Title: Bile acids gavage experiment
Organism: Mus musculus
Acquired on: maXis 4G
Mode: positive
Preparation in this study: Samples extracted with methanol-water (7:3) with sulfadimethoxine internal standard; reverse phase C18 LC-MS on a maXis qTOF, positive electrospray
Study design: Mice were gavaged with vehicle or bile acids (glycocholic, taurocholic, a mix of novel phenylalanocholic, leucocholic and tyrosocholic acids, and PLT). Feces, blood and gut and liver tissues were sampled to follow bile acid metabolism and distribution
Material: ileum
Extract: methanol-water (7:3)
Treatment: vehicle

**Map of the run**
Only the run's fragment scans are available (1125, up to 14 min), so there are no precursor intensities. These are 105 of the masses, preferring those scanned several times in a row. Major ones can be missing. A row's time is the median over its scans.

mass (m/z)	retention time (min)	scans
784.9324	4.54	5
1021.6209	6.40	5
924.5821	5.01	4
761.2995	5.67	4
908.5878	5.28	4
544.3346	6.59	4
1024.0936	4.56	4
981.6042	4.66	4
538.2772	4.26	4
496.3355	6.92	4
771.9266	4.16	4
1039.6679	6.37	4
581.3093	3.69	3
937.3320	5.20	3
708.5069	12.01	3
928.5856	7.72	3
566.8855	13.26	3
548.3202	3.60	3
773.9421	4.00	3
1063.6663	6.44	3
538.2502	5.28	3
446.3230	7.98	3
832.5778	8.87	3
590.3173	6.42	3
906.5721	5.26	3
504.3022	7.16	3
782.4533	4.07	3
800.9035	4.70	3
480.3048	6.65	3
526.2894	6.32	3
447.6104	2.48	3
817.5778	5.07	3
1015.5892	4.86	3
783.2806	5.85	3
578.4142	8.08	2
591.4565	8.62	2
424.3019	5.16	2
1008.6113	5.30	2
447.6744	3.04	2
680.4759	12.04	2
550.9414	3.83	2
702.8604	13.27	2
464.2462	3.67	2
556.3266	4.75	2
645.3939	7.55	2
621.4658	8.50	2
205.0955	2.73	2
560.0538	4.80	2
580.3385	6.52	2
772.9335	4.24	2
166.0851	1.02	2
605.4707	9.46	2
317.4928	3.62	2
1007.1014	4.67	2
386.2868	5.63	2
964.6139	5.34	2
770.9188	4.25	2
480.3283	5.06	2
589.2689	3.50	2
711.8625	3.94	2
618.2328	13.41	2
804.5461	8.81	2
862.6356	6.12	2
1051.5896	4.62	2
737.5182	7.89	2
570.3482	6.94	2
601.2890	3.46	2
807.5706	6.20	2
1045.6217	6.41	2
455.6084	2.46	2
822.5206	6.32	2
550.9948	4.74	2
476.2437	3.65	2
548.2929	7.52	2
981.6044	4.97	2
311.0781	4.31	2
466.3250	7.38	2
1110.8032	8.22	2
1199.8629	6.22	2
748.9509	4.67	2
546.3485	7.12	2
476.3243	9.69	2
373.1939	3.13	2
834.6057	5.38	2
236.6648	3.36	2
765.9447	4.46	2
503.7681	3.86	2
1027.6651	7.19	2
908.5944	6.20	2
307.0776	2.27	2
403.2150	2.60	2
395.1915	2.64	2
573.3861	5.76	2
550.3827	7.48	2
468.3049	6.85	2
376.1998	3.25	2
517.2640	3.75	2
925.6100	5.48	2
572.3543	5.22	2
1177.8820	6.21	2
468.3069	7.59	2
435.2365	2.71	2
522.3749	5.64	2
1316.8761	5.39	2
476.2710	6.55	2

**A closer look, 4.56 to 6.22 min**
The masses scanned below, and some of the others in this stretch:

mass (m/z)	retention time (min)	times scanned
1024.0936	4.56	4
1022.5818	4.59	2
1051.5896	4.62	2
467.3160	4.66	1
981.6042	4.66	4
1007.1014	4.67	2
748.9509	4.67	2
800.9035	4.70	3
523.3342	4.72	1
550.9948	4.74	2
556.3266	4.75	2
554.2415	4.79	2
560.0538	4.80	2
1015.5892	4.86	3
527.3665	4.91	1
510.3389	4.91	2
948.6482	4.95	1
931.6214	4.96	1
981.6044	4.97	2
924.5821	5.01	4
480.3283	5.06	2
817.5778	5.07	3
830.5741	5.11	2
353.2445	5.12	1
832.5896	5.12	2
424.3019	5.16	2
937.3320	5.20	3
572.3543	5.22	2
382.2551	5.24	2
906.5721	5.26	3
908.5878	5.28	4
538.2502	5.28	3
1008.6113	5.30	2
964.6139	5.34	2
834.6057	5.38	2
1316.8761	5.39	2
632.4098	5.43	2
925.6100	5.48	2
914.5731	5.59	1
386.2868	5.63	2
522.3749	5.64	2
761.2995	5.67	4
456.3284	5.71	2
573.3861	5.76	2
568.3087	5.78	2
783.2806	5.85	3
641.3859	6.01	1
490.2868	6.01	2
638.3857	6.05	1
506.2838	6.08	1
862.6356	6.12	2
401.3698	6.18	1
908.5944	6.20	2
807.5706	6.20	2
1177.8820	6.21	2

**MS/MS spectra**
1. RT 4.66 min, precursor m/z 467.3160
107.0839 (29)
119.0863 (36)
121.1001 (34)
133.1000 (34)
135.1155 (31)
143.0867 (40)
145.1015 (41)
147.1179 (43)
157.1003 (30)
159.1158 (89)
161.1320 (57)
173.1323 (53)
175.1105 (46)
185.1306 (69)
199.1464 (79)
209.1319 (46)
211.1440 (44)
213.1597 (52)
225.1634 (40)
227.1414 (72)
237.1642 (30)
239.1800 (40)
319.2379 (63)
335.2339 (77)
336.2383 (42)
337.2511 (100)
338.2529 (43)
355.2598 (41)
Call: Low-mass fragments fit 173.1323 C13H17+, 161.1320 C12H17+, 157.1003 C12H13+, 145.1015 C11H13+. No formula scored well. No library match.

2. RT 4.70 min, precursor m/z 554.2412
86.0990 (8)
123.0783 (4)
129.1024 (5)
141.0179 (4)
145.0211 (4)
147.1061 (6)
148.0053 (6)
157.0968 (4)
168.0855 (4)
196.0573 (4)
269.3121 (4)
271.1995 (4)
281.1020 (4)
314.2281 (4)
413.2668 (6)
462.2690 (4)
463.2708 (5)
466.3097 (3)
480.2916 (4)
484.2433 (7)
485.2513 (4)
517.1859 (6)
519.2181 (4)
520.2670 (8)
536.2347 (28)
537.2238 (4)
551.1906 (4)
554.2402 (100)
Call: Precursor loses H2O to 536.2347. Low-mass fragments fit 157.0968 C7H13N2O2+, 129.1024 C6H13N2O+. No formula scored well. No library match.

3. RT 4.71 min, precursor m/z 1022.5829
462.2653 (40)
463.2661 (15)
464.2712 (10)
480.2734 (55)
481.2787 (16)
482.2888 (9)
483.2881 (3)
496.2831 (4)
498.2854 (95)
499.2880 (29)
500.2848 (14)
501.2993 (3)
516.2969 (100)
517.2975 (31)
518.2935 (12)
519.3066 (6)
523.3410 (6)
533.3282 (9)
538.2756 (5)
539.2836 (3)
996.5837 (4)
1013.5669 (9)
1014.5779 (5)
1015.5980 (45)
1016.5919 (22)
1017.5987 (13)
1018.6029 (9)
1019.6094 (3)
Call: Best ion formula, uncertain: C52H90N2NaO12S2+. What was isolated is the M+1 isotope of that ion. Estimated probability 0.67.

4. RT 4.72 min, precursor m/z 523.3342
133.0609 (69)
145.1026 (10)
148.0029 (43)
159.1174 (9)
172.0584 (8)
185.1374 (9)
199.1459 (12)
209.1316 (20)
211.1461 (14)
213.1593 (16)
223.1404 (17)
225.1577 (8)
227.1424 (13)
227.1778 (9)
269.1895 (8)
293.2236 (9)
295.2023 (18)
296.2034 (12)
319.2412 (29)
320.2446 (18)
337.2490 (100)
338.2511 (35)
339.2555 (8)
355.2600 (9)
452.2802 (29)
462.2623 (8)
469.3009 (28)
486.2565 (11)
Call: Formula C28H46N2O7, ion [M+H]+. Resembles Asn-CA (C12CC(O)C3(C)C(C(C)CCC(=O)NC(CC(N)=O)C(=O)O)CCC3C1C(O)CC1CC(O)CCC12C) but not peak for peak; possibly an isomer.
Fragment ions: 452.2802: C28H38NO4+; 355.2600: C19H35N2O4+ loss of C9H12O3; 337.2490: C19H33N2O3+ loss of C9H14O4; 320.2446: C19H32N2O2+•; 295.2023: C16H27N2O3+; 227.1424: C16H19O+; 213.1593: C11H21N2O2+; 209.1316: C16H17+; 159.1174: C12H15+; 133.0609: C4H9N2O3+

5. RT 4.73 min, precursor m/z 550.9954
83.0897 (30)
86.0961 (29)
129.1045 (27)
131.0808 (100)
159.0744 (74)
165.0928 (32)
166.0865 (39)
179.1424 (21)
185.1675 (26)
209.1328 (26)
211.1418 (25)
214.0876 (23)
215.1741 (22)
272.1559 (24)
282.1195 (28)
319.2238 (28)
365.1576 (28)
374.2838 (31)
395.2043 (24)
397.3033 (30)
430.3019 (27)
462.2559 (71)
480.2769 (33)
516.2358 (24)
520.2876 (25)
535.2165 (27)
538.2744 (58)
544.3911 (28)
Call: Low-mass fragments fit 166.0865 C9H12NO2+, 131.0808 C5H11N2O2+, 86.0961 C5H12N+. Often a marker: 86.0961 (leucine or isoleucine immonium); isomers are possible. No formula scored well. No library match.

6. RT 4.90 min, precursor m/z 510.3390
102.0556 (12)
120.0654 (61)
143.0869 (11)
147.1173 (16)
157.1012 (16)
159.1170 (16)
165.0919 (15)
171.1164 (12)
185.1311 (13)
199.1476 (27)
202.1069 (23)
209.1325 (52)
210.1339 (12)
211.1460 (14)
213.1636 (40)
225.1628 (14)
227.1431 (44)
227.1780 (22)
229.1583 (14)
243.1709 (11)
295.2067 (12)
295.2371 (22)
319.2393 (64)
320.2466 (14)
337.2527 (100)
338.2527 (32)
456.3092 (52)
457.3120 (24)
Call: The ion is C28H48NO7+. Estimated probability 1.00. Likely class: Steroids and steroid derivatives.
Fragment ions: 456.3092: C28H42NO4+ loss of 3 H2O; 338.2527: C16H36NO6+ loss of C12H12O; 229.1583: C16H21O+; 227.1431: C16H19O+; 225.1628: C17H21+; 213.1636: C16H21+; 209.1325: C16H17+; 202.1069: C9H16NO4+; 199.1476: C15H19+; 171.1164: C13H15+; 159.1170: C12H15+; 157.1012: C12H13+; 147.1173: C11H15+; 120.0654: C4H10NO3+; 102.0556: C4H8NO2+

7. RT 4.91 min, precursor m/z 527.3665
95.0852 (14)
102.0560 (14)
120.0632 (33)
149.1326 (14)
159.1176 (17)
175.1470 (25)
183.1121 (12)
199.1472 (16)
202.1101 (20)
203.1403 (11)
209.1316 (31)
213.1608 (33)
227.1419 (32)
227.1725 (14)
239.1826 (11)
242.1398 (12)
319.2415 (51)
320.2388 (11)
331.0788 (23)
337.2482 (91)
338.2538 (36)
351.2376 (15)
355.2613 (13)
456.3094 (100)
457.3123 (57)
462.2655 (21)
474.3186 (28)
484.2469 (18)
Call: [M+NH4]+ of C28H47NO7; a weak lead is Thr-CA, CC(O)C(NC(=O)CCC(C)C1CCC2C3C(O)CC4CC(O)CCC4(C)C3CC(O)C12C)C(=O)O or something close to it. Estimated probability 0.66. Likely class: Steroids and steroid derivatives.
Fragment ions: 474.3186: C28H44NO5+ loss of 2 H2O + NH3; 456.3094: C28H42NO4+; 351.2376: C17H35O7+ loss of C11H16N2; 337.2482: C19H33N2O3+ loss of C9H18O4; 227.1419: C16H19O+; 209.1316: C16H17+; 202.1101: C12H14N2O+•; 199.1472: C15H19+; 183.1121: C9H15N2O2+; 175.1470: C13H19+; 159.1176: C12H15+; 149.1326: C11H17+; 95.0852: C7H11+
Structure candidates for C28H47NO7 [M+NH4]+, most likely first: Thr-CA, CC(O)C(NC(=O)CCC(C)C1CCC2C3C(O)CC4CC(O)CCC4(C)C3CC(O)C12C)C(=O)O 0.47; Thr-bMCA, CC(O)C(NC(=O)CCC(C)C1CCC2C3C(O)C(O)C4CC(O)CCC4(C)C3CCC12C)C(=O)O (in silico) 0.03; other 0.50

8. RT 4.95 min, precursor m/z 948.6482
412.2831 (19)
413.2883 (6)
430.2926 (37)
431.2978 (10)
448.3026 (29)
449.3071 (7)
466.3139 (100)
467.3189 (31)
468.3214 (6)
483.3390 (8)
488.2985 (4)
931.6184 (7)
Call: [2M+NH4]+ of C26H43NO6; a weak lead is glycocholic acid, CC(CCC(=O)NCC(=O)O)C1CCC2C3C(O)CC4CC(O)CCC4(C)C3CC(O)C12C or something close to it. Another ion of the same compound would help confirm this. Estimated probability 0.53.
Fragment ions: 488.2985: C28H42NO6+; 466.3139: C26H44NO6+; 412.2831: C26H38NO3+

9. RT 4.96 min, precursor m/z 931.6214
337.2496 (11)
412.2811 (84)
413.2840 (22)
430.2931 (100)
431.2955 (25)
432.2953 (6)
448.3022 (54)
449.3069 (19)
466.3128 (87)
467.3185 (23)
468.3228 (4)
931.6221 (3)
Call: Comes out with scan 8, and together they fit one molecule, C26H43NO6, as [2M+NH4]+ there and [2M+H]+ here. So this ion is probably C52H87N2O12+.
Fragment ions: 931.6221: precursor; 430.2931: C26H40NO4+; 412.2811: C23H40O6+•; 337.2496: C19H33N2O3+

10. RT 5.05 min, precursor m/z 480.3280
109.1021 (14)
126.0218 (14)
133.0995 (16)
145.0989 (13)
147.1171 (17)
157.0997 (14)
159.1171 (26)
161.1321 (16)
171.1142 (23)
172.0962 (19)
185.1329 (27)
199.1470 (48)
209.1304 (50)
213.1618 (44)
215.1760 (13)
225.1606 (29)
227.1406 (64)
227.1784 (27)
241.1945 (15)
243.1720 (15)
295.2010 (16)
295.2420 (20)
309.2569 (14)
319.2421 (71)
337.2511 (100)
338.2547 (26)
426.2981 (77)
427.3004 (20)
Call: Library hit: Ala-CA; C27H45NO6; [M+H]+; CC(NC(=O)CCC(C)C1CCC2C3C(O)CC4CC(O)CCC4(C)C3CC(O)C12C)C(=O)O.
Fragment ions: 426.2981: C27H40NO3+ loss of 3 H2O; 337.2511: C24H33O+; 319.2421: C24H31+; 241.1945: C18H25+; 227.1784: C17H23+; 199.1470: C15H19+; 185.1329: C14H17+; 172.0962: C8H14NO3+; 161.1321: C12H17+; 159.1171: C12H15+; 147.1171: C11H15+

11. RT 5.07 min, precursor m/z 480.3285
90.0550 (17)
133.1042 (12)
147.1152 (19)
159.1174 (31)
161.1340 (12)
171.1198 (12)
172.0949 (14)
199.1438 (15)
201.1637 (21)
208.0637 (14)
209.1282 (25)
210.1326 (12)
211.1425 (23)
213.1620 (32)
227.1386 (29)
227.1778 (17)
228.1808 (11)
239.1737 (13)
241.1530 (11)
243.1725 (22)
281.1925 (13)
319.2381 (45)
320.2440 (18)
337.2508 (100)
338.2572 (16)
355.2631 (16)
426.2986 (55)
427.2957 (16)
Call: The ion is C27H46NO6+. A better scan would help confirm this.

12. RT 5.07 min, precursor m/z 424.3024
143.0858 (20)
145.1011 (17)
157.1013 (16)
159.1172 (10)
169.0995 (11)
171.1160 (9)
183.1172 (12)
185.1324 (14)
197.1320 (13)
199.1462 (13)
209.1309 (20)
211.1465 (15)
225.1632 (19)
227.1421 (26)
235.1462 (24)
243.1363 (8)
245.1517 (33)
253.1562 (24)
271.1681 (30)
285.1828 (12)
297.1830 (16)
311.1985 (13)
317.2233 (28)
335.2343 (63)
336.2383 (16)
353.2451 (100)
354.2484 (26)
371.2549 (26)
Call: The ion is C24H42NO5+.

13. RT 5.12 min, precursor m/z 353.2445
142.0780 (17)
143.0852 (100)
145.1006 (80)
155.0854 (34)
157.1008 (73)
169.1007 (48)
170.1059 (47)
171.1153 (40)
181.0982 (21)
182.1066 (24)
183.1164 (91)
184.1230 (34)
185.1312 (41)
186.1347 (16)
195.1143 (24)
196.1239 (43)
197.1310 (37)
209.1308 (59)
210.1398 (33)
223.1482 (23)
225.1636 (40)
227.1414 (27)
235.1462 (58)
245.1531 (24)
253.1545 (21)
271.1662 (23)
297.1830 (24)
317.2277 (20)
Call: The ion is C24H33O2+. Estimated probability 1.00. Likely class: Steroids and steroid derivatives.
Fragment ions: 245.1531: C16H21O2+ loss of C8H12; 225.1636: C17H21+ loss of C7H12O2; 223.1482: C17H19+ loss of C7H14O2; 210.1398: C16H18+•; 196.1239: C15H16+•; 185.1312: C14H17+ loss of C10H16O2; 183.1164: C14H15+ loss of C10H18O2; 169.1007: C13H13+ loss of C11H20O2; 157.1008: C12H13+ loss of C12H20O2; 155.0854: C12H11+ loss of C12H22O2; 145.1006: C11H13+; 143.0852: C11H11+; 142.0780: C11H10+•

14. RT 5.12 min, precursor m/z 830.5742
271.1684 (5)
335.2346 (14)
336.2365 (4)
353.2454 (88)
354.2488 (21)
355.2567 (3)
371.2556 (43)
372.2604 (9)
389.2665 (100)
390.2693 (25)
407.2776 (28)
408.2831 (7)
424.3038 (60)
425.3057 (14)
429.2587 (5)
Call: Best ion formula, uncertain: C48H80NO10+. Another ion of the same compound would help confirm this. Estimated probability 0.84.
Fragment ions: 429.2587: C33H33+; 424.3038: C24H42NO5+; 407.2776: C24H39O5+; 389.2665: C24H37O4+; 353.2454: C24H33O2+; 271.1684: C18H23O2+

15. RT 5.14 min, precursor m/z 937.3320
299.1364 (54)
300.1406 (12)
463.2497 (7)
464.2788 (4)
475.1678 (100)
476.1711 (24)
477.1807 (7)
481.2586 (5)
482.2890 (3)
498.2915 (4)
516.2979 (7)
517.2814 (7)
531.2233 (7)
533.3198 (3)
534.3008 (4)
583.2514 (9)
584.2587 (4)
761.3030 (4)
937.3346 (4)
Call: [M+H]+ of C45H52N4O18; a weak lead is Bilirubin diglucuronide, C=CC1=C(C)C(=Cc2[nH]c(Cc3[nH]c(C=C4NC(=O)C(C)=C4C=C)c(C)c3CCC(=O)OC3OC(C(=O)O)C(O)C(O)C3O)c(CCC(=O)OC3OC(C(=O)O)C(O)C(O)C3O)c2C)NC1=O or something close to it. Estimated probability 0.52. Likely class: Tetrapyrroles and derivatives.
Fragment ions: 937.3346: precursor; 517.2814: C30H37N4O4+; 464.2788: C29H38NO4+; 299.1364: C14H21NO6+•
Structure candidates for C45H52N4O18 [M+H]+, most likely first: Bilirubin diglucuronide, C=CC1=C(C)C(=Cc2[nH]c(Cc3[nH]c(C=C4NC(=O)C(C)=C4C=C)c(C)c3CCC(=O)OC3OC(C(=O)O)C(O)C(O)C3O)c(CCC(=O)OC3OC(C(=O)O)C(O)C(O)C3O)c2C)NC1=O 0.30; C=CC1=C(C)C(OC(=O)C2OC(O)C(O)C(O)C2O)=NC1=Cc1[nH]c(Cc2[nH]c(C=C3N=C(OC(=O)C4OC(O)C(O)C(O)C4O)C(C=C)=C3C)c(C)c2CCC(=O)O)c(CCC(=O)O)c1C 0.04; other 0.66

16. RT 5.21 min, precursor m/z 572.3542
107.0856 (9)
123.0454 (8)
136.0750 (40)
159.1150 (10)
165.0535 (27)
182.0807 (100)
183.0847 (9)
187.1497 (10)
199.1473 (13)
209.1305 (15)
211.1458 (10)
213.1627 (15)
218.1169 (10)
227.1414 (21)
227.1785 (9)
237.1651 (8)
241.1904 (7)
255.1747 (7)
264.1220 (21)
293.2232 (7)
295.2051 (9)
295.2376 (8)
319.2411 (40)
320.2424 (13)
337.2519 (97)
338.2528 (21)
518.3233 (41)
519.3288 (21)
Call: The ion is C33H50NO7+. Estimated probability 1.00. Likely class: Steroids and steroid derivatives.
Fragment ions: 519.3288: C30H47O7+ loss of C3H3N; 337.2519: C24H33O+; 319.2411: C24H31+; 295.2051: C21H27O+; 264.1220: C14H18NO4+; 255.1747: C18H23O+; 227.1785: C17H23+; 218.1169: C13H16NO2+; 213.1627: C16H21+; 199.1473: C15H19+; 182.0807: C9H12NO3+; 165.0535: C9H9O3+; 136.0750: C8H10NO+; 107.0856: C8H11+

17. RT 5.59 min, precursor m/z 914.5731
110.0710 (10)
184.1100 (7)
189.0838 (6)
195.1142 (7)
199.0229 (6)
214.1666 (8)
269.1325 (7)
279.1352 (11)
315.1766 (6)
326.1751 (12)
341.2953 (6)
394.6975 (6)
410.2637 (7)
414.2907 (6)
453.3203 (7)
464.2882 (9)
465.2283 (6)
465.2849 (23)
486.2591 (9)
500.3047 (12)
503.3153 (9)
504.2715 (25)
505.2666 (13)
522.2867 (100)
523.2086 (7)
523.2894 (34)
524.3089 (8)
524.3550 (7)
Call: Low-mass fragments fit 110.0710 C5H8N3+. No formula scored well. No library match.

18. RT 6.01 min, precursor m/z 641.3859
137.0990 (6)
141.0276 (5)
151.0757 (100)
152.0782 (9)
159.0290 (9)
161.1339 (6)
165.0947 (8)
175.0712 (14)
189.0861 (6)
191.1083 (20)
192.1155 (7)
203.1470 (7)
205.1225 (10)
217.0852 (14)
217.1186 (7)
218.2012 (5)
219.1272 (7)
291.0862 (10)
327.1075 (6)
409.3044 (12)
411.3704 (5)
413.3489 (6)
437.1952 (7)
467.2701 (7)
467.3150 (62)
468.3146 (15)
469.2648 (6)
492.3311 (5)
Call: Best ion formula, uncertain: C35H53N4O7+. Estimated probability 0.56.
Fragment ions: 492.3311: C28H46NO6+ loss of C7H7N3O; 469.2648: C22H37N4O7+ loss of C13H16; 468.3146: C32H40N2O+•; 467.3150: C30H43O4+ loss of C5H10N4O3; 437.1952: C26H29O6+; 413.3489: C22H45N4O3+; 409.3044: C23H41N2O4+; 327.1075: C16H15N4O4+; 217.1186: C9H17N2O4+; 217.0852: C13H13O3+; 205.1225: C13H17O2+; 189.0861: C7H13N2O4+; 175.0712: C6H11N2O4+; 151.0757: C9H11O2+

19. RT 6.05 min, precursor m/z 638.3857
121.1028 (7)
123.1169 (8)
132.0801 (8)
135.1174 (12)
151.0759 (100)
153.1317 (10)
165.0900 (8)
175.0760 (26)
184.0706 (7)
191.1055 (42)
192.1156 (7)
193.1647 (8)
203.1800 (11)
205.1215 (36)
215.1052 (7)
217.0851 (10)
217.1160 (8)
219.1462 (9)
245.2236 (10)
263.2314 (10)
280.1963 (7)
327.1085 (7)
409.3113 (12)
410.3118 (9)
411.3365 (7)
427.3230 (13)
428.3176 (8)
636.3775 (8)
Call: Best ion formula, uncertain: C34H56NO10+. Estimated probability 0.55.
Fragment ions: 427.3230: C31H41N+•; 410.3118: C20H44NO7+; 409.3113: C28H41O2+; 217.0851: C13H13O3+; 205.1215: C13H17O2+; 203.1800: C15H23+; 191.1055: C12H15O2+; 175.0760: C11H11O2+; 165.0900: C10H13O2+; 151.0759: C9H11O2+; 135.1174: C10H15+; 123.1169: C9H15+

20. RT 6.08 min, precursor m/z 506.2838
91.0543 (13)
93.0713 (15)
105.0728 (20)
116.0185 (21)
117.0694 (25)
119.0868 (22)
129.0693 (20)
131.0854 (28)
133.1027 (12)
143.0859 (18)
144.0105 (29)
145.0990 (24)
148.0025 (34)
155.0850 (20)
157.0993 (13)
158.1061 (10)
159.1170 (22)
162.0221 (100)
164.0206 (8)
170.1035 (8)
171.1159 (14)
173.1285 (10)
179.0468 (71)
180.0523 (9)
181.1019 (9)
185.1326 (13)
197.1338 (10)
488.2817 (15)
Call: Low-mass fragments fit 173.1285 C8H17N2O2+, 171.1159 C13H15+, 159.1170 C12H15+, 155.0850 C12H11+, 143.0859 C11H11+, 131.0854 C10H11+, 129.0693 C10H9+, 117.0694 C9H9+, 91.0543 C7H7+. No formula scored well. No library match.

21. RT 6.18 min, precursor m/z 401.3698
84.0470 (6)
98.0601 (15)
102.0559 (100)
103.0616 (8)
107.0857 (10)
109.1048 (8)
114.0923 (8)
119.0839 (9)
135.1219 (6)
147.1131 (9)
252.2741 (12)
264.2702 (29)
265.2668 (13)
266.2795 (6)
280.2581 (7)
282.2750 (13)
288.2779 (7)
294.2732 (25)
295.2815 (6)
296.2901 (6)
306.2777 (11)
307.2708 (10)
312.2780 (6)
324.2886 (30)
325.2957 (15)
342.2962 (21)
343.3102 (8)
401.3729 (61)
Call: Low-mass fragments fit 107.0857 C8H11+, 98.0601 C5H8NO+. No formula scored well. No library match.

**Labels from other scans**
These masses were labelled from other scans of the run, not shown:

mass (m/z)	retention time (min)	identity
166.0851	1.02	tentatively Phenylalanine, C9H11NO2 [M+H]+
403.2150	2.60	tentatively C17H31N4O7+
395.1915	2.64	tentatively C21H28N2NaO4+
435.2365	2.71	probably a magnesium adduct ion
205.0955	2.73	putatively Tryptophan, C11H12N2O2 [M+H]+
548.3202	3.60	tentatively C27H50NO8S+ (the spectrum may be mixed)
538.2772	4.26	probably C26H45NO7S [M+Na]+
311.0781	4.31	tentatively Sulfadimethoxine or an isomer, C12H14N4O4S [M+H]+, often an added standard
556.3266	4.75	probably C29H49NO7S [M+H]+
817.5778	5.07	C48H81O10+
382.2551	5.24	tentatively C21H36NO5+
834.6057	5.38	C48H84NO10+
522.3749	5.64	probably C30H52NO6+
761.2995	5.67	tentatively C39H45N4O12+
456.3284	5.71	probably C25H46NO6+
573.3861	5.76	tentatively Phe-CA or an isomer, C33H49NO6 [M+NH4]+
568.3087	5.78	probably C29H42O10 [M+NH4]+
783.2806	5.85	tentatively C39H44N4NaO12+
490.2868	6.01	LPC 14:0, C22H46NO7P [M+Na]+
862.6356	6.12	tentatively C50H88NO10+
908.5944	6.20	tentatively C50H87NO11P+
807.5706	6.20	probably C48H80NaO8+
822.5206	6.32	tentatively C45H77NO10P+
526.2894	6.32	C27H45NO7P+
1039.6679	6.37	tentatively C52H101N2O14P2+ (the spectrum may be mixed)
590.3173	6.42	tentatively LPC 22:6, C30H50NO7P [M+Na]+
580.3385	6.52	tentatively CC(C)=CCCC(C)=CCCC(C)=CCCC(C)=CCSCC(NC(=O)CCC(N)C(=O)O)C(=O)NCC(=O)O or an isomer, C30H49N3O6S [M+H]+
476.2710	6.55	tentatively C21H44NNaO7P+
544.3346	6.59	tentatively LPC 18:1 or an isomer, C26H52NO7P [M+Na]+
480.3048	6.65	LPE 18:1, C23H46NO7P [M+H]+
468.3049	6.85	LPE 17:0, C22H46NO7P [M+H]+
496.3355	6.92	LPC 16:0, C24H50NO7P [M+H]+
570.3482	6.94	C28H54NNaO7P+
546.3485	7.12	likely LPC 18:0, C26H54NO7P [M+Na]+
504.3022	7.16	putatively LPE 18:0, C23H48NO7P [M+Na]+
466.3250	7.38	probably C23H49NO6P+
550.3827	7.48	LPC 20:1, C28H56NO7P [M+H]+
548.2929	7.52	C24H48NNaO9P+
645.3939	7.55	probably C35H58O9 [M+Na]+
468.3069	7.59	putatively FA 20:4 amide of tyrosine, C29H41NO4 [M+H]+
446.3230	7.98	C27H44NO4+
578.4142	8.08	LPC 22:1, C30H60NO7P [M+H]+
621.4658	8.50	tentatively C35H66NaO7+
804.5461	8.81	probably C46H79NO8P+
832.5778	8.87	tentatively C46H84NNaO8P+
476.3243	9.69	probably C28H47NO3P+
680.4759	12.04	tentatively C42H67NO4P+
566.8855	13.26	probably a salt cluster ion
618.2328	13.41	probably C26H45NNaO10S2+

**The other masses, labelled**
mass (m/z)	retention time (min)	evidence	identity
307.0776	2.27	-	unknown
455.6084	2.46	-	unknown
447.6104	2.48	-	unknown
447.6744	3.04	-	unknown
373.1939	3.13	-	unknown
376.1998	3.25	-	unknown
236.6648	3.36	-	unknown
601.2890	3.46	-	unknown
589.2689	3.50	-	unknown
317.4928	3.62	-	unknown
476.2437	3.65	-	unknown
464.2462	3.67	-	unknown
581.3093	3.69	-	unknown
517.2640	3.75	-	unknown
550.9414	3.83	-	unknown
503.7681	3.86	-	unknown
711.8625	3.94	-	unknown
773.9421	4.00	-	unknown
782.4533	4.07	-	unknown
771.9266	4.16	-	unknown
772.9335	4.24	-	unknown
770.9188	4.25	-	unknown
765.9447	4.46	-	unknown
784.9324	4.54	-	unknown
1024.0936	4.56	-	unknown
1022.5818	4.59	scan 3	perhaps an isotope peak of C52H90N2NaO12S2+
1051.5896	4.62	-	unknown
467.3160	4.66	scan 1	unknown
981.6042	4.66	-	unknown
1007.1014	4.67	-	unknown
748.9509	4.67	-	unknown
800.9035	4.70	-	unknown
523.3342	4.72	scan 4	tentatively Asn-CA or an isomer, C28H46N2O7 [M+H]+
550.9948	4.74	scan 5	unknown
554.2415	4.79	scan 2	unknown
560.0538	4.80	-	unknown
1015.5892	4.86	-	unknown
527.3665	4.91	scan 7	tentatively Thr-CA or an isomer, C28H47NO7 [M+NH4]+
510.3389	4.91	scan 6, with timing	probably [M+H]+ of the molecule that gives 527.3665 (tentatively Thr-CA or an isomer)
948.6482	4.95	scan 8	tentatively glycocholic acid or an isomer, C26H43NO6 [2M+NH4]+
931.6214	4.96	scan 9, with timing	probably [2M+H]+ of the molecule that gives 948.6482 (tentatively glycocholic acid or an isomer)
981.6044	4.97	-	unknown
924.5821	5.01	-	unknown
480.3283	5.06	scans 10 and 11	putatively Ala-CA, C27H45NO6 [M+H]+
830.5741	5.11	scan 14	tentatively C48H80NO10+
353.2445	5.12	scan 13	C24H33O2+
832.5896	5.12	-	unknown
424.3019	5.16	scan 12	probably C24H42NO5+
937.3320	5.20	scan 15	tentatively Bilirubin diglucuronide or an isomer, C45H52N4O18 [M+H]+
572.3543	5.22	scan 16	C33H50NO7+
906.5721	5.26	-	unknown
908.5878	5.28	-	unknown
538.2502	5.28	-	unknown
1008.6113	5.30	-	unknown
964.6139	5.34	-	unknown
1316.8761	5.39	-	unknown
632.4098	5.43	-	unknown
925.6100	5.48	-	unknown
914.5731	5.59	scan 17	unknown
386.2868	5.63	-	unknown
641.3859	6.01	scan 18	tentatively C35H53N4O7+
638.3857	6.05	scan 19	tentatively C34H56NO10+
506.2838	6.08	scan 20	unknown
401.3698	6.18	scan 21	unknown
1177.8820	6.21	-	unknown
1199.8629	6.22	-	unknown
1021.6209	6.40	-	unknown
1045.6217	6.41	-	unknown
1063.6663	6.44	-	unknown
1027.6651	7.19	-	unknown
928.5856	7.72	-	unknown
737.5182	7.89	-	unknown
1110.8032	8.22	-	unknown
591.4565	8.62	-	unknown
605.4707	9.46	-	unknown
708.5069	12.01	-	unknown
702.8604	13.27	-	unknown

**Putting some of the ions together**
- At 4.91 min, 2 masses probably come from one molecule, tentatively Thr-CA or an isomer (C28H47NO7): 527.3665 [M+NH4]+ and 510.3389 [M+H]+.
- At 4.95 min, 2 masses probably come from one molecule, tentatively glycocholic acid or an isomer (C26H43NO6): 948.6482 [2M+NH4]+ and 931.6214 [2M+H]+.